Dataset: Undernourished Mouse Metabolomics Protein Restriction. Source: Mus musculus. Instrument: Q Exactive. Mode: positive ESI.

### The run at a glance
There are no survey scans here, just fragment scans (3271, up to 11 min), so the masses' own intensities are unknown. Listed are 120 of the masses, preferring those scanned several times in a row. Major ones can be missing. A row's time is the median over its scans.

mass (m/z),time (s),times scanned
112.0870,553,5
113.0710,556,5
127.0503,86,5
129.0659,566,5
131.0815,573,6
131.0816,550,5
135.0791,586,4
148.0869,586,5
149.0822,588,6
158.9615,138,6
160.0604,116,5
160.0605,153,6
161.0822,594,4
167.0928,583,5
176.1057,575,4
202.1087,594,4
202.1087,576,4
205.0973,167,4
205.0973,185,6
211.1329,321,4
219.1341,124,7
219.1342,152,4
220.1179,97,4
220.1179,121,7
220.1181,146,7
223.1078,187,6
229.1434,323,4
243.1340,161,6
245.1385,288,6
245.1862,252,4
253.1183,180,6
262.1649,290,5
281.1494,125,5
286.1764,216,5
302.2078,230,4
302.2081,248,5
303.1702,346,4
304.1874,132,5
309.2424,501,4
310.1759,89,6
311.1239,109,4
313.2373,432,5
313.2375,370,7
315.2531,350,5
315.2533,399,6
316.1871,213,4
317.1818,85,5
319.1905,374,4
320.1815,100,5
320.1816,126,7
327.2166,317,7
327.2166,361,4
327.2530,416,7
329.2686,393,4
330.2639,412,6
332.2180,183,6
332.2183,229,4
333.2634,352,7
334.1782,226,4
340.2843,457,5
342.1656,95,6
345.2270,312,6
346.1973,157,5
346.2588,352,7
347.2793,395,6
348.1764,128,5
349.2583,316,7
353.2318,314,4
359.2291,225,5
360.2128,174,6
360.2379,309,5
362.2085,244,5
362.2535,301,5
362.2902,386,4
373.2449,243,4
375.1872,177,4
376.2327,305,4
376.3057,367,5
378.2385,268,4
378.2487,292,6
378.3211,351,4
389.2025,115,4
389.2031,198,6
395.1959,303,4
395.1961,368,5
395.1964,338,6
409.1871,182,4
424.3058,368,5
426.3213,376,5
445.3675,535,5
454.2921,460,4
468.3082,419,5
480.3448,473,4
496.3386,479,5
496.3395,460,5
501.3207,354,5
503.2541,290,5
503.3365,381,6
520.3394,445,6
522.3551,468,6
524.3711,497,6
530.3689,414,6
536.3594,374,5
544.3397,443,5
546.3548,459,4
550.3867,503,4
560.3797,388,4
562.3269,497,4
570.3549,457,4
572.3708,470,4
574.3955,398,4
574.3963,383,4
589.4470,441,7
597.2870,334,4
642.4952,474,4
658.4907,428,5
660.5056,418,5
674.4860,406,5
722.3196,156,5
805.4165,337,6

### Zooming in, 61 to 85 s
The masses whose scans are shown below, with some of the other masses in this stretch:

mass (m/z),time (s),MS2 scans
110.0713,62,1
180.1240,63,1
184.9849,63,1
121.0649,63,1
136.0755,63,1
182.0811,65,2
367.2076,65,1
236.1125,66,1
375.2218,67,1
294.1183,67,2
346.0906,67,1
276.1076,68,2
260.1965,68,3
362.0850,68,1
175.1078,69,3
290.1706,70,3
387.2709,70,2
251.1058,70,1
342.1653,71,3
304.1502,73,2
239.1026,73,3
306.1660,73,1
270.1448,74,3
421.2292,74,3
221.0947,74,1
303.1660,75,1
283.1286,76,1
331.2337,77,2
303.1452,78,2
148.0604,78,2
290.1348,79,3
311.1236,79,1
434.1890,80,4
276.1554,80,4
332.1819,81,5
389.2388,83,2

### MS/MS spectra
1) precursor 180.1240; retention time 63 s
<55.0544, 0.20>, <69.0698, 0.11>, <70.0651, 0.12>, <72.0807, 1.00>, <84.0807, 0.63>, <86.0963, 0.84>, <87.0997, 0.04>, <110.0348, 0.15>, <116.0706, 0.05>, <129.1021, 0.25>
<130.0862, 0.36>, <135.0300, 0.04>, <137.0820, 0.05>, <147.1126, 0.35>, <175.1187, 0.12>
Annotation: Small ions: 137.0820 C6H9N4+, 129.1021 C6H13N2O+, 86.0963 C5H12N+, 72.0807 C4H10N+. Formula candidates: C8H14N5+ 0.28.

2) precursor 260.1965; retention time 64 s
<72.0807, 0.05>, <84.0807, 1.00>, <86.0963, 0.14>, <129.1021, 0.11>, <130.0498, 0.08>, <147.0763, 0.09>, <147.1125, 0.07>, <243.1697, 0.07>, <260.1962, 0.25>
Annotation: The ion is C12H26N3O3+. Confidence 1.00. Class: Carboxylic acids and derivatives.
Peak assignments: 260.1962 C12H26N3O3+ precursor; 243.1697 C12H23N2O3+; 147.1125 C6H15N2O2+; 147.0763 C5H11N2O3+; 130.0498 C5H8NO3+; 129.1021 C6H13N2O+; 86.0963 C5H12N+; 84.0807 C5H10N+; 72.0807 C4H10N+

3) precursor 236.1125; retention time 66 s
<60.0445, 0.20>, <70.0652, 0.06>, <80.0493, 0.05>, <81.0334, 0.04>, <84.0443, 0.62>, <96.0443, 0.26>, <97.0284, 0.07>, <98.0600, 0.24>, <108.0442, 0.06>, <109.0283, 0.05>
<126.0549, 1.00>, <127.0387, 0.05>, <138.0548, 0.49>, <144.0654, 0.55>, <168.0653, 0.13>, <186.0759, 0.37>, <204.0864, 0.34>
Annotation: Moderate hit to Methyl 2-acetamido-2-deoxy-beta-D-glucopyranoside, COC1OC(CO)C(O)C(O)C1NC(C)=O; C9H17NO6 as [M+H]+. The formula is firmer than the structure. Compound class: Organooxygen compounds.
Peak assignments: 204.0864 C8H14NO5+; 186.0759 C8H12NO4+; 168.0653 C8H10NO3+; 144.0654 C6H10NO3+; 138.0548 C7H8NO2+; 126.0549 C6H8NO2+; 96.0443 C5H6NO+; 84.0443 C4H6NO+

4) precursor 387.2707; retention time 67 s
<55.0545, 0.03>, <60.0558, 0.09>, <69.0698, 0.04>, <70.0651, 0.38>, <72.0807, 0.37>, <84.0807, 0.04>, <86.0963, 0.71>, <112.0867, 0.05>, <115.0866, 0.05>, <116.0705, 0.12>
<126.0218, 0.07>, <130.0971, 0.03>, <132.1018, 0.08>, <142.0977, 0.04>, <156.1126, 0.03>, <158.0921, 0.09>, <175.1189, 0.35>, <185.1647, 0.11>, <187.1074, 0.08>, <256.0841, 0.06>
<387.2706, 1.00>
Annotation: Tentatively VIR, CCC(C)C(NC(=O)C(N)C(C)C)C(=O)NC(CCCN=C(N)N)C(=O)O or a related isomer (C17H34N6O4, [M+H]+). Confidence 0.52. Class: Polypeptides.
Peak assignments: 387.2706 C17H35N6O4+ precursor; 187.1074 C8H15N2O3+; 185.1647 C10H21N2O+; 175.1189 C6H15N4O2+; 158.0921 C6H12N3O2+; 156.1126 C7H14N3O+; 142.0977 C6H12N3O+; 132.1018 C6H14NO2+; 130.0971 C5H12N3O+; 116.0705 C5H10NO2+; 115.0866 C5H11N2O+; 112.0867 C5H10N3+; 86.0963 C5H12N+; 84.0807 C5H10N+; 72.0807 C4H10N+; 70.0651 C4H8N+; 69.0698 C5H9+; 55.0545 C4H7+
Candidates for C17H34N6O4 [M+H]+, with the chance of each: VIR, CCC(C)C(NC(=O)C(N)C(C)C)C(=O)NC(CCCN=C(N)N)C(=O)O: 0.18; valylleucylarginine, CC(C)CC(NC(=O)C(N)C(C)C)C(=O)NC(CCCN=C(N)N)C(=O)O: 0.10; not listed: 0.72

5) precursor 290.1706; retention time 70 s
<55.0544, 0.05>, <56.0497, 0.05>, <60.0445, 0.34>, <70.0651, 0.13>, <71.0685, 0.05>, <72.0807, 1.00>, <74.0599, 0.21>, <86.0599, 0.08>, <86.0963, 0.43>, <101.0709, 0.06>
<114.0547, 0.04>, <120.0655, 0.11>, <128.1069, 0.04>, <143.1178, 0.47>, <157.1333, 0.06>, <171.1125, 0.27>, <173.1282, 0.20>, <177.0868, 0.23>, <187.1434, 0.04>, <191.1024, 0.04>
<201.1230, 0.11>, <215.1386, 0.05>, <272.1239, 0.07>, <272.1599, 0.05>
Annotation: Likely formula C12H23N3O5 ([M+H]+, ion C12H24N3O5+). Confidence 0.96.
Peak assignments: 272.1599 C12H22N3O4+; 215.1386 C10H19N2O3+; 201.1230 C9H17N2O3+; 191.1024 C7H15N2O4+; 187.1434 C9H19N2O2+; 177.0868 C6H13N2O4+; 173.1282 C8H17N2O2+; 171.1125 C8H15N2O2+; 157.1333 C8H17N2O+; 143.1178 C7H15N2O+; 128.1069 C7H14NO+; 120.0655 C4H10NO3+; 114.0547 C5H8NO2+; 101.0709 C4H9N2O+; 86.0963 C5H12N+; 86.0599 C4H8NO+; 74.0599 C3H8NO+; 72.0807 C4H10N+; 70.0651 C4H8N+; 60.0445 C2H6NO+; 56.0497 C3H6N+; 55.0544 C4H7+
Candidates for C12H23N3O5 [M+H]+, with the chance of each: Gly-Thr-Ile, CCC(C)C(NC(=O)C(NC(=O)CN)C(C)O)C(=O)O: 0.08; Ser-Ala-Ile, CCC(C)C(NC(=O)C(C)NC(=O)C(N)CO)C(=O)O: 0.04; Gly-Ile-Thr, CCC(C)C(NC(=O)CN)C(=O)NC(C(=O)O)C(C)O: 0.04; not listed: 0.84

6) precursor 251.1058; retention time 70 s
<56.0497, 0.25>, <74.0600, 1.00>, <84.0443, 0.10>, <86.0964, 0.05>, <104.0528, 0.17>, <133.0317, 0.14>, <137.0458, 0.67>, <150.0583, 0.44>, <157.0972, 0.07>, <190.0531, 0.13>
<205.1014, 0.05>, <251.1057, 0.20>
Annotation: The ion is C9H19N2O4S+. Confidence 0.99. Class: Carboxylic acids and derivatives.
Peak assignments: 251.1057 C9H19N2O4S+ precursor; 205.1014 C8H17N2O2S+; 190.0531 C7H12NO3S+; 157.0972 C7H13N2O2+; 150.0583 C5H12NO2S+; 133.0317 C5H9O2S+; 104.0528 C4H10NS+; 86.0964 C5H12N+; 84.0443 C4H6NO+; 74.0600 C3H8NO+; 56.0497 C3H6N+

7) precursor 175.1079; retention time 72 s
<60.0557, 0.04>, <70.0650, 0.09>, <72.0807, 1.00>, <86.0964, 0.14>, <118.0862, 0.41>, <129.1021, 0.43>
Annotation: [M+H]+ of Gly-Val (C7H14N2O3); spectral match. CC(C)C(NC(=O)CN)C(=O)O. (Organic acids and derivatives / Carboxylic acids and derivatives).
Peak assignments: 129.1021 C6H13N2O+; 118.0862 C5H12NO2+ from *NC(C(=O)O)C(C)C; 86.0964 C5H12N+; 72.0807 C4H10N+ valine immonium; 70.0650 C4H8N+

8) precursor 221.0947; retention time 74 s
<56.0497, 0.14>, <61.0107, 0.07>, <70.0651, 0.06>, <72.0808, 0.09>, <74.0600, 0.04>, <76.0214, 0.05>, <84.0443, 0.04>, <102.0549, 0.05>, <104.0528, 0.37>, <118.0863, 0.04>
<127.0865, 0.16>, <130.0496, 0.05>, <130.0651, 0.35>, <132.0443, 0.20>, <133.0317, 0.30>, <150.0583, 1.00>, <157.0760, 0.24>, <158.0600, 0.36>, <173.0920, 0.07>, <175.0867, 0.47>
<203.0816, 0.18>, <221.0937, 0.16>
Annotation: Likely formula C8H16N2O3S ([M+H]+, ion C8H17N2O3S+). Confidence 0.98. Class: Carboxylic acids and derivatives.
Peak assignments: 221.0937 C8H17N2O3S+ precursor; 173.0920 C7H13N2O3+; 150.0583 C5H12NO2S+; 133.0317 C5H9O2S+; 130.0496 C5H8NO3+; 127.0865 C6H11N2O+; 118.0863 C5H12NO2+; 104.0528 C4H10NS+; 102.0549 C4H8NO2+; 84.0443 C4H6NO+; 76.0214 C2H6NS+; 74.0600 C3H8NO+; 72.0808 C4H10N+; 70.0651 C4H8N+; 61.0107 C2H5S+; 56.0497 C3H6N+

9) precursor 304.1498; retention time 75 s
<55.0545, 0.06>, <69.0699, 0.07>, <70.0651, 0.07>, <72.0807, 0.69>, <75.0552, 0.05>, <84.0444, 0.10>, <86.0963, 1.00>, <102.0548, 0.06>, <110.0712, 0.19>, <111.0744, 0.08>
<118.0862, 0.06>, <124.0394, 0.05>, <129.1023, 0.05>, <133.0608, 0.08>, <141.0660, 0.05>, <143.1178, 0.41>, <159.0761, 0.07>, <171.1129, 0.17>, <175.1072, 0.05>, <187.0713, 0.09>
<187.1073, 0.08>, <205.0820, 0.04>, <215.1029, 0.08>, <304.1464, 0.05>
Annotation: Likely formula C12H21N3O6 ([M+H]+, ion C12H22N3O6+). Confidence 0.99.
Peak assignments: 215.1029 C9H15N2O4+; 205.0820 C7H13N2O5+; 187.1073 C8H15N2O3+; 187.0713 C7H11N2O4+; 175.1072 C7H15N2O3+; 171.1129 C8H15N2O2+; 159.0761 C6H11N2O3+; 143.1178 C7H15N2O+; 141.0660 C6H9N2O2+; 133.0608 C4H9N2O3+; 129.1023 C6H13N2O+; 124.0394 C6H6NO2+; 118.0862 C5H12NO2+; 110.0712 C5H8N3+; 102.0548 C4H8NO2+; 86.0963 C5H12N+; 84.0444 C4H6NO+; 75.0552 C2H7N2O+; 72.0807 C4H10N+; 70.0651 C4H8N+; 69.0699 C5H9+; 55.0545 C4H7+
Candidates for C12H21N3O6 [M+H]+, with the chance of each: Val-Ala-Asp, CC(NC(=O)C(N)C(C)C)C(=O)NC(CC(=O)O)C(=O)O: 0.10; Gly-Ile-Asp, CCC(C)C(NC(=O)CN)C(=O)NC(CC(=O)O)C(=O)O: 0.04; not listed: 0.86

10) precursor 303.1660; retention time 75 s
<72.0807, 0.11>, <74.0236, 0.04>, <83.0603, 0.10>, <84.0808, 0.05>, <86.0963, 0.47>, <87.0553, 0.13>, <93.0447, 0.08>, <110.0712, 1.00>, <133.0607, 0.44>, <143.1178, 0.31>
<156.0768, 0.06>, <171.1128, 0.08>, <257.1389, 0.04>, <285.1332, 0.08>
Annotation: Likely formula C12H22N4O5 ([M+H]+, ion C12H23N4O5+). Confidence 0.99.
Peak assignments: 171.1128 C8H15N2O2+; 156.0768 C6H10N3O2+; 143.1178 C7H15N2O+; 133.0607 C4H9N2O3+; 110.0712 C5H8N3+; 93.0447 C5H5N2+; 87.0553 C3H7N2O+; 86.0963 C5H12N+; 84.0808 C5H10N+; 83.0603 C4H7N2+; 74.0236 C2H4NO2+; 72.0807 C4H10N+

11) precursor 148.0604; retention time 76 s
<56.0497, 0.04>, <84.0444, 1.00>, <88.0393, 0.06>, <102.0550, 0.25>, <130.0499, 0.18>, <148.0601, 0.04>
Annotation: Level 2: glutamic acid | C5H9NO4 | [M+H]+ | C(=O)(O)C(N)CCC(=O)O. Belongs to Organic acids and derivatives / Carboxylic acids and derivatives.
Peak assignments: 148.0601 C5H10NO4+ precursor; 130.0499 C5H8NO3+; 102.0550 C4H8NO2+; 84.0444 C4H6NO+; 56.0497 C3H6N+

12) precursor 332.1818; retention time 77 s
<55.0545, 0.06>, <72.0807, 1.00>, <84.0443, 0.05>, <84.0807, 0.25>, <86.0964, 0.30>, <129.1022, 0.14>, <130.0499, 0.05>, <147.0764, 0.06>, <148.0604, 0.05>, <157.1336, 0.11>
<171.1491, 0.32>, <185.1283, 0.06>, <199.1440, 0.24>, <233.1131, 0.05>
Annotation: Likely formula C14H25N3O6 ([M+H]+, ion C14H26N3O6+). Confidence 1.00.
Peak assignments: 233.1131 C9H17N2O5+; 199.1440 C10H19N2O2+; 185.1283 C9H17N2O2+; 171.1491 C9H19N2O+; 157.1336 C8H17N2O+; 148.0604 C5H10NO4+; 147.0764 C5H11N2O3+; 130.0499 C5H8NO3+; 129.1022 C6H13N2O+; 86.0964 C5H12N+; 84.0807 C5H10N+; 84.0443 C4H6NO+; 72.0807 C4H10N+; 55.0545 C4H7+
Candidates for C14H25N3O6 [M+H]+, with the chance of each: Val-Val-Asp, CC(C)C(N)C(=O)NC(C(=O)NC(CC(=O)O)C(=O)O)C(C)C: 0.16; not listed: 0.84

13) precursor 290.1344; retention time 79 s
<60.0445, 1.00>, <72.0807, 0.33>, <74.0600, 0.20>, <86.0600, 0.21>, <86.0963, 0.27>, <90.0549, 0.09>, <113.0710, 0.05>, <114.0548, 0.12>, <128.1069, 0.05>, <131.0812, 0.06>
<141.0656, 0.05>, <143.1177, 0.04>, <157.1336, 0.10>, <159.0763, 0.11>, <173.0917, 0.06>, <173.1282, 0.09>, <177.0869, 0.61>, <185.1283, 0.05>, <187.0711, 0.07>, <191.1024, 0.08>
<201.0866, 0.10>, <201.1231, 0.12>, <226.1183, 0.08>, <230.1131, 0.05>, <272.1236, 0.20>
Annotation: Likely formula C11H19N3O6 ([M+H]+, ion C11H20N3O6+). Confidence 0.99. Class: Polypeptides.
Peak assignments: 272.1236 C11H18N3O5+; 230.1131 C9H16N3O4+; 226.1183 C10H16N3O3+; 201.1231 C9H17N2O3+; 201.0866 C8H13N2O4+; 191.1024 C7H15N2O4+; 187.0711 C7H11N2O4+; 185.1283 C9H17N2O2+; 177.0869 C6H13N2O4+; 173.1282 C8H17N2O2+; 173.0917 C7H13N2O3+; 159.0763 C6H11N2O3+; 157.1336 C8H17N2O+; 143.1177 C7H15N2O+; 141.0656 C6H9N2O2+; 131.0812 C5H11N2O2+; 128.1069 C7H14NO+; 114.0548 C5H8NO2+; 113.0710 C5H9N2O+; 90.0549 C3H8NO2+; 86.0963 C5H12N+; 86.0600 C4H8NO+; 74.0600 C3H8NO+; 72.0807 C4H10N+; 60.0445 C2H6NO+
Candidates for C11H19N3O6 [M+H]+, with the chance of each: CC(=O)NC(C)C(=O)NC(CO)C(=O)NC(C)C(=O)O (in silico): 0.22; not listed: 0.78

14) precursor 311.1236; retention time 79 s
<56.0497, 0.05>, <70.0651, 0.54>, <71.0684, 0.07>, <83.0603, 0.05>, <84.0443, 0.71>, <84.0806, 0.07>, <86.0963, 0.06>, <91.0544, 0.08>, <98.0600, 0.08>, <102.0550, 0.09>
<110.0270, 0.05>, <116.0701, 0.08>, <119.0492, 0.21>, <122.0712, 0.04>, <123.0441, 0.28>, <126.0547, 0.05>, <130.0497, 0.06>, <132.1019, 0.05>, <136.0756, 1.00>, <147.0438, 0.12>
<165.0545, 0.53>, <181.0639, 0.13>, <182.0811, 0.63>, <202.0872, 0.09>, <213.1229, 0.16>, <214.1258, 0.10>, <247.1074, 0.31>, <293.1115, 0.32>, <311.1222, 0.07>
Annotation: Tentative: Glutamyltyrosine (C14H18N2O6, [M+H]+), OC(=O)C(Cc1ccc(O)cc1)NC(=O)CCC(N)C(=O)O, or a close isomer. Alternative with the same formula: alpha-Glutamyl-Tyrosine (NC(CCC(=O)O)C(=O)NC(Cc1ccc(O)cc1)C(=O)O). (Carboxylic acids and derivatives).
Peak assignments: 311.1222 C14H19N2O6+ precursor; 182.0811 C9H12NO3+; 165.0545 C9H9O3+; 147.0438 C9H7O2+; 136.0756 C8H10NO+; 130.0497 C5H8NO3+; 123.0441 C7H7O2+; 119.0492 C8H7O+; 91.0544 C7H7+; 84.0443 C4H6NO+

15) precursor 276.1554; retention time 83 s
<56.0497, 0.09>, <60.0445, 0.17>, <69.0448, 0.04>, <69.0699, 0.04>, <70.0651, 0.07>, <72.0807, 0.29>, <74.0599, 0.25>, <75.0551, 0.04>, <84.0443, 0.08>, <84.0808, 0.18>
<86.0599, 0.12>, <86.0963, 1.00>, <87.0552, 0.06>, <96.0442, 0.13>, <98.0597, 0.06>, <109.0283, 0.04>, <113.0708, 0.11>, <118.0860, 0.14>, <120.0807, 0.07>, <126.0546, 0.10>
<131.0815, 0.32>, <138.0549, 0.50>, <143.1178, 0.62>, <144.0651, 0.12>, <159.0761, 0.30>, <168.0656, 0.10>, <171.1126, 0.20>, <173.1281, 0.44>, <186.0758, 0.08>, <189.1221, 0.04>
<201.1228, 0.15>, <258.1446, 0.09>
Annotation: Likely formula C11H21N3O5 ([M+H]+, ion C11H22N3O5+). Confidence 0.99.
Peak assignments: 258.1446 C11H20N3O4+; 201.1228 C9H17N2O3+; 186.0758 C8H12NO4+; 173.1281 C8H17N2O2+; 171.1126 C8H15N2O2+; 168.0656 C8H10NO3+; 159.0761 C6H11N2O3+; 144.0651 C6H10NO3+; 143.1178 C7H15N2O+; 138.0549 C7H8NO2+; 131.0815 C5H11N2O2+; 126.0546 C6H8NO2+; 120.0807 C8H10N+; 118.0860 C5H12NO2+; 113.0708 C5H9N2O+; 109.0283 C6H5O2+; 98.0597 C5H8NO+; 96.0442 C5H6NO+; 87.0552 C3H7N2O+; 86.0963 C5H12N+; 86.0599 C4H8NO+; 84.0808 C5H10N+; 84.0443 C4H6NO+; 75.0551 C2H7N2O+; 74.0599 C3H8NO+; 72.0807 C4H10N+; 70.0651 C4H8N+; 69.0699 C5H9+; 69.0448 C3H5N2+; 60.0445 C2H6NO+; 56.0497 C3H6N+
Candidates for C11H21N3O5 [M+H]+, with the chance of each: Gly-Ile-Ser, CCC(C)C(NC(=O)CN)C(=O)NC(CO)C(=O)O: 0.09; Gly-Val-Thr, CC(C)C(NC(=O)CN)C(=O)NC(C(=O)O)C(C)O: 0.03; Gly-Leu-Ser, CC(C)CC(NC(=O)CN)C(=O)NC(CO)C(=O)O: 0.03; not listed: 0.85

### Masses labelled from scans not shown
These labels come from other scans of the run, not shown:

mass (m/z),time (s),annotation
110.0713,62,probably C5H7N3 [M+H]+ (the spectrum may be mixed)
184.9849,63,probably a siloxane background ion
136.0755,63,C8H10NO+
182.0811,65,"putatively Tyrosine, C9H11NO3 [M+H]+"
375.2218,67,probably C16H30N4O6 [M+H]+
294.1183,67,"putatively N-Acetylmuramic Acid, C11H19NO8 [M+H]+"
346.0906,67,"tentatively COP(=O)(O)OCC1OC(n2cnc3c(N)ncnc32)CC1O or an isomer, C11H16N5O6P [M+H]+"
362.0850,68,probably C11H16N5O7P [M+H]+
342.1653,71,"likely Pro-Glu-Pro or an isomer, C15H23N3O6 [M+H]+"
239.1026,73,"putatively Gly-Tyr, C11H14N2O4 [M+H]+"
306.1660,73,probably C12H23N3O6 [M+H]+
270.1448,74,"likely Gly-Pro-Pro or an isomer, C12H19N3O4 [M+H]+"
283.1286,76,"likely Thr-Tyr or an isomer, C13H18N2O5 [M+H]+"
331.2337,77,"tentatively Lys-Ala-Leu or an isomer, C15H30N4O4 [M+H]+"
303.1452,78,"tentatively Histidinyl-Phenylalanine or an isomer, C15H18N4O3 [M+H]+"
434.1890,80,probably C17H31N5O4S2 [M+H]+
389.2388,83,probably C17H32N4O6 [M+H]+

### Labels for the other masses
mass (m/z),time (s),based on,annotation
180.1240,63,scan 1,unlabelled
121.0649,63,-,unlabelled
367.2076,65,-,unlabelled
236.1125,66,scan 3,"tentatively Methyl 2-acetamido-2-deoxy-beta-D-glucopyranoside or an isomer, C9H17NO6 [M+H]+"
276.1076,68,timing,probably [M+H-H2O]+ of the molecule that gives 294.1183 (putatively N-Acetylmuramic Acid)
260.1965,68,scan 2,C12H26N3O3+
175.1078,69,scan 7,"putatively Gly-Val, C7H14N2O3 [M+H]+"
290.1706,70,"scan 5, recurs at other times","probably C12H23N3O5 [M+H]+ (perhaps background, or a peak's tail)"
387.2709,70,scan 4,"tentatively VIR or an isomer, C17H34N6O4 [M+H]+"
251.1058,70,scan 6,C9H19N2O4S+
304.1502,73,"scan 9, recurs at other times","probably C12H21N3O6 [M+H]+ (perhaps background, or a peak's tail)"
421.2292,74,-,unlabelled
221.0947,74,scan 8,probably C8H16N2O3S [M+H]+
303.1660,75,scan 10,probably C12H22N4O5 [M+H]+
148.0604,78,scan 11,"putatively glutamic acid, C5H9NO4 [M+H]+"
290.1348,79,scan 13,probably C11H19N3O6 [M+H]+
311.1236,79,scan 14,"tentatively Glutamyltyrosine or an isomer, C14H18N2O6 [M+H]+"
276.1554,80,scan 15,probably C11H21N3O5 [M+H]+
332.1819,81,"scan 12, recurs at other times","probably C14H25N3O6 [M+H]+ (perhaps background, or a peak's tail)"

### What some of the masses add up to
- At 67 s, 2 masses probably come from one molecule, putatively N-Acetylmuramic Acid (C11H19NO8): 294.1183 [M+H]+ and 276.1076 [M+H-H2O]+.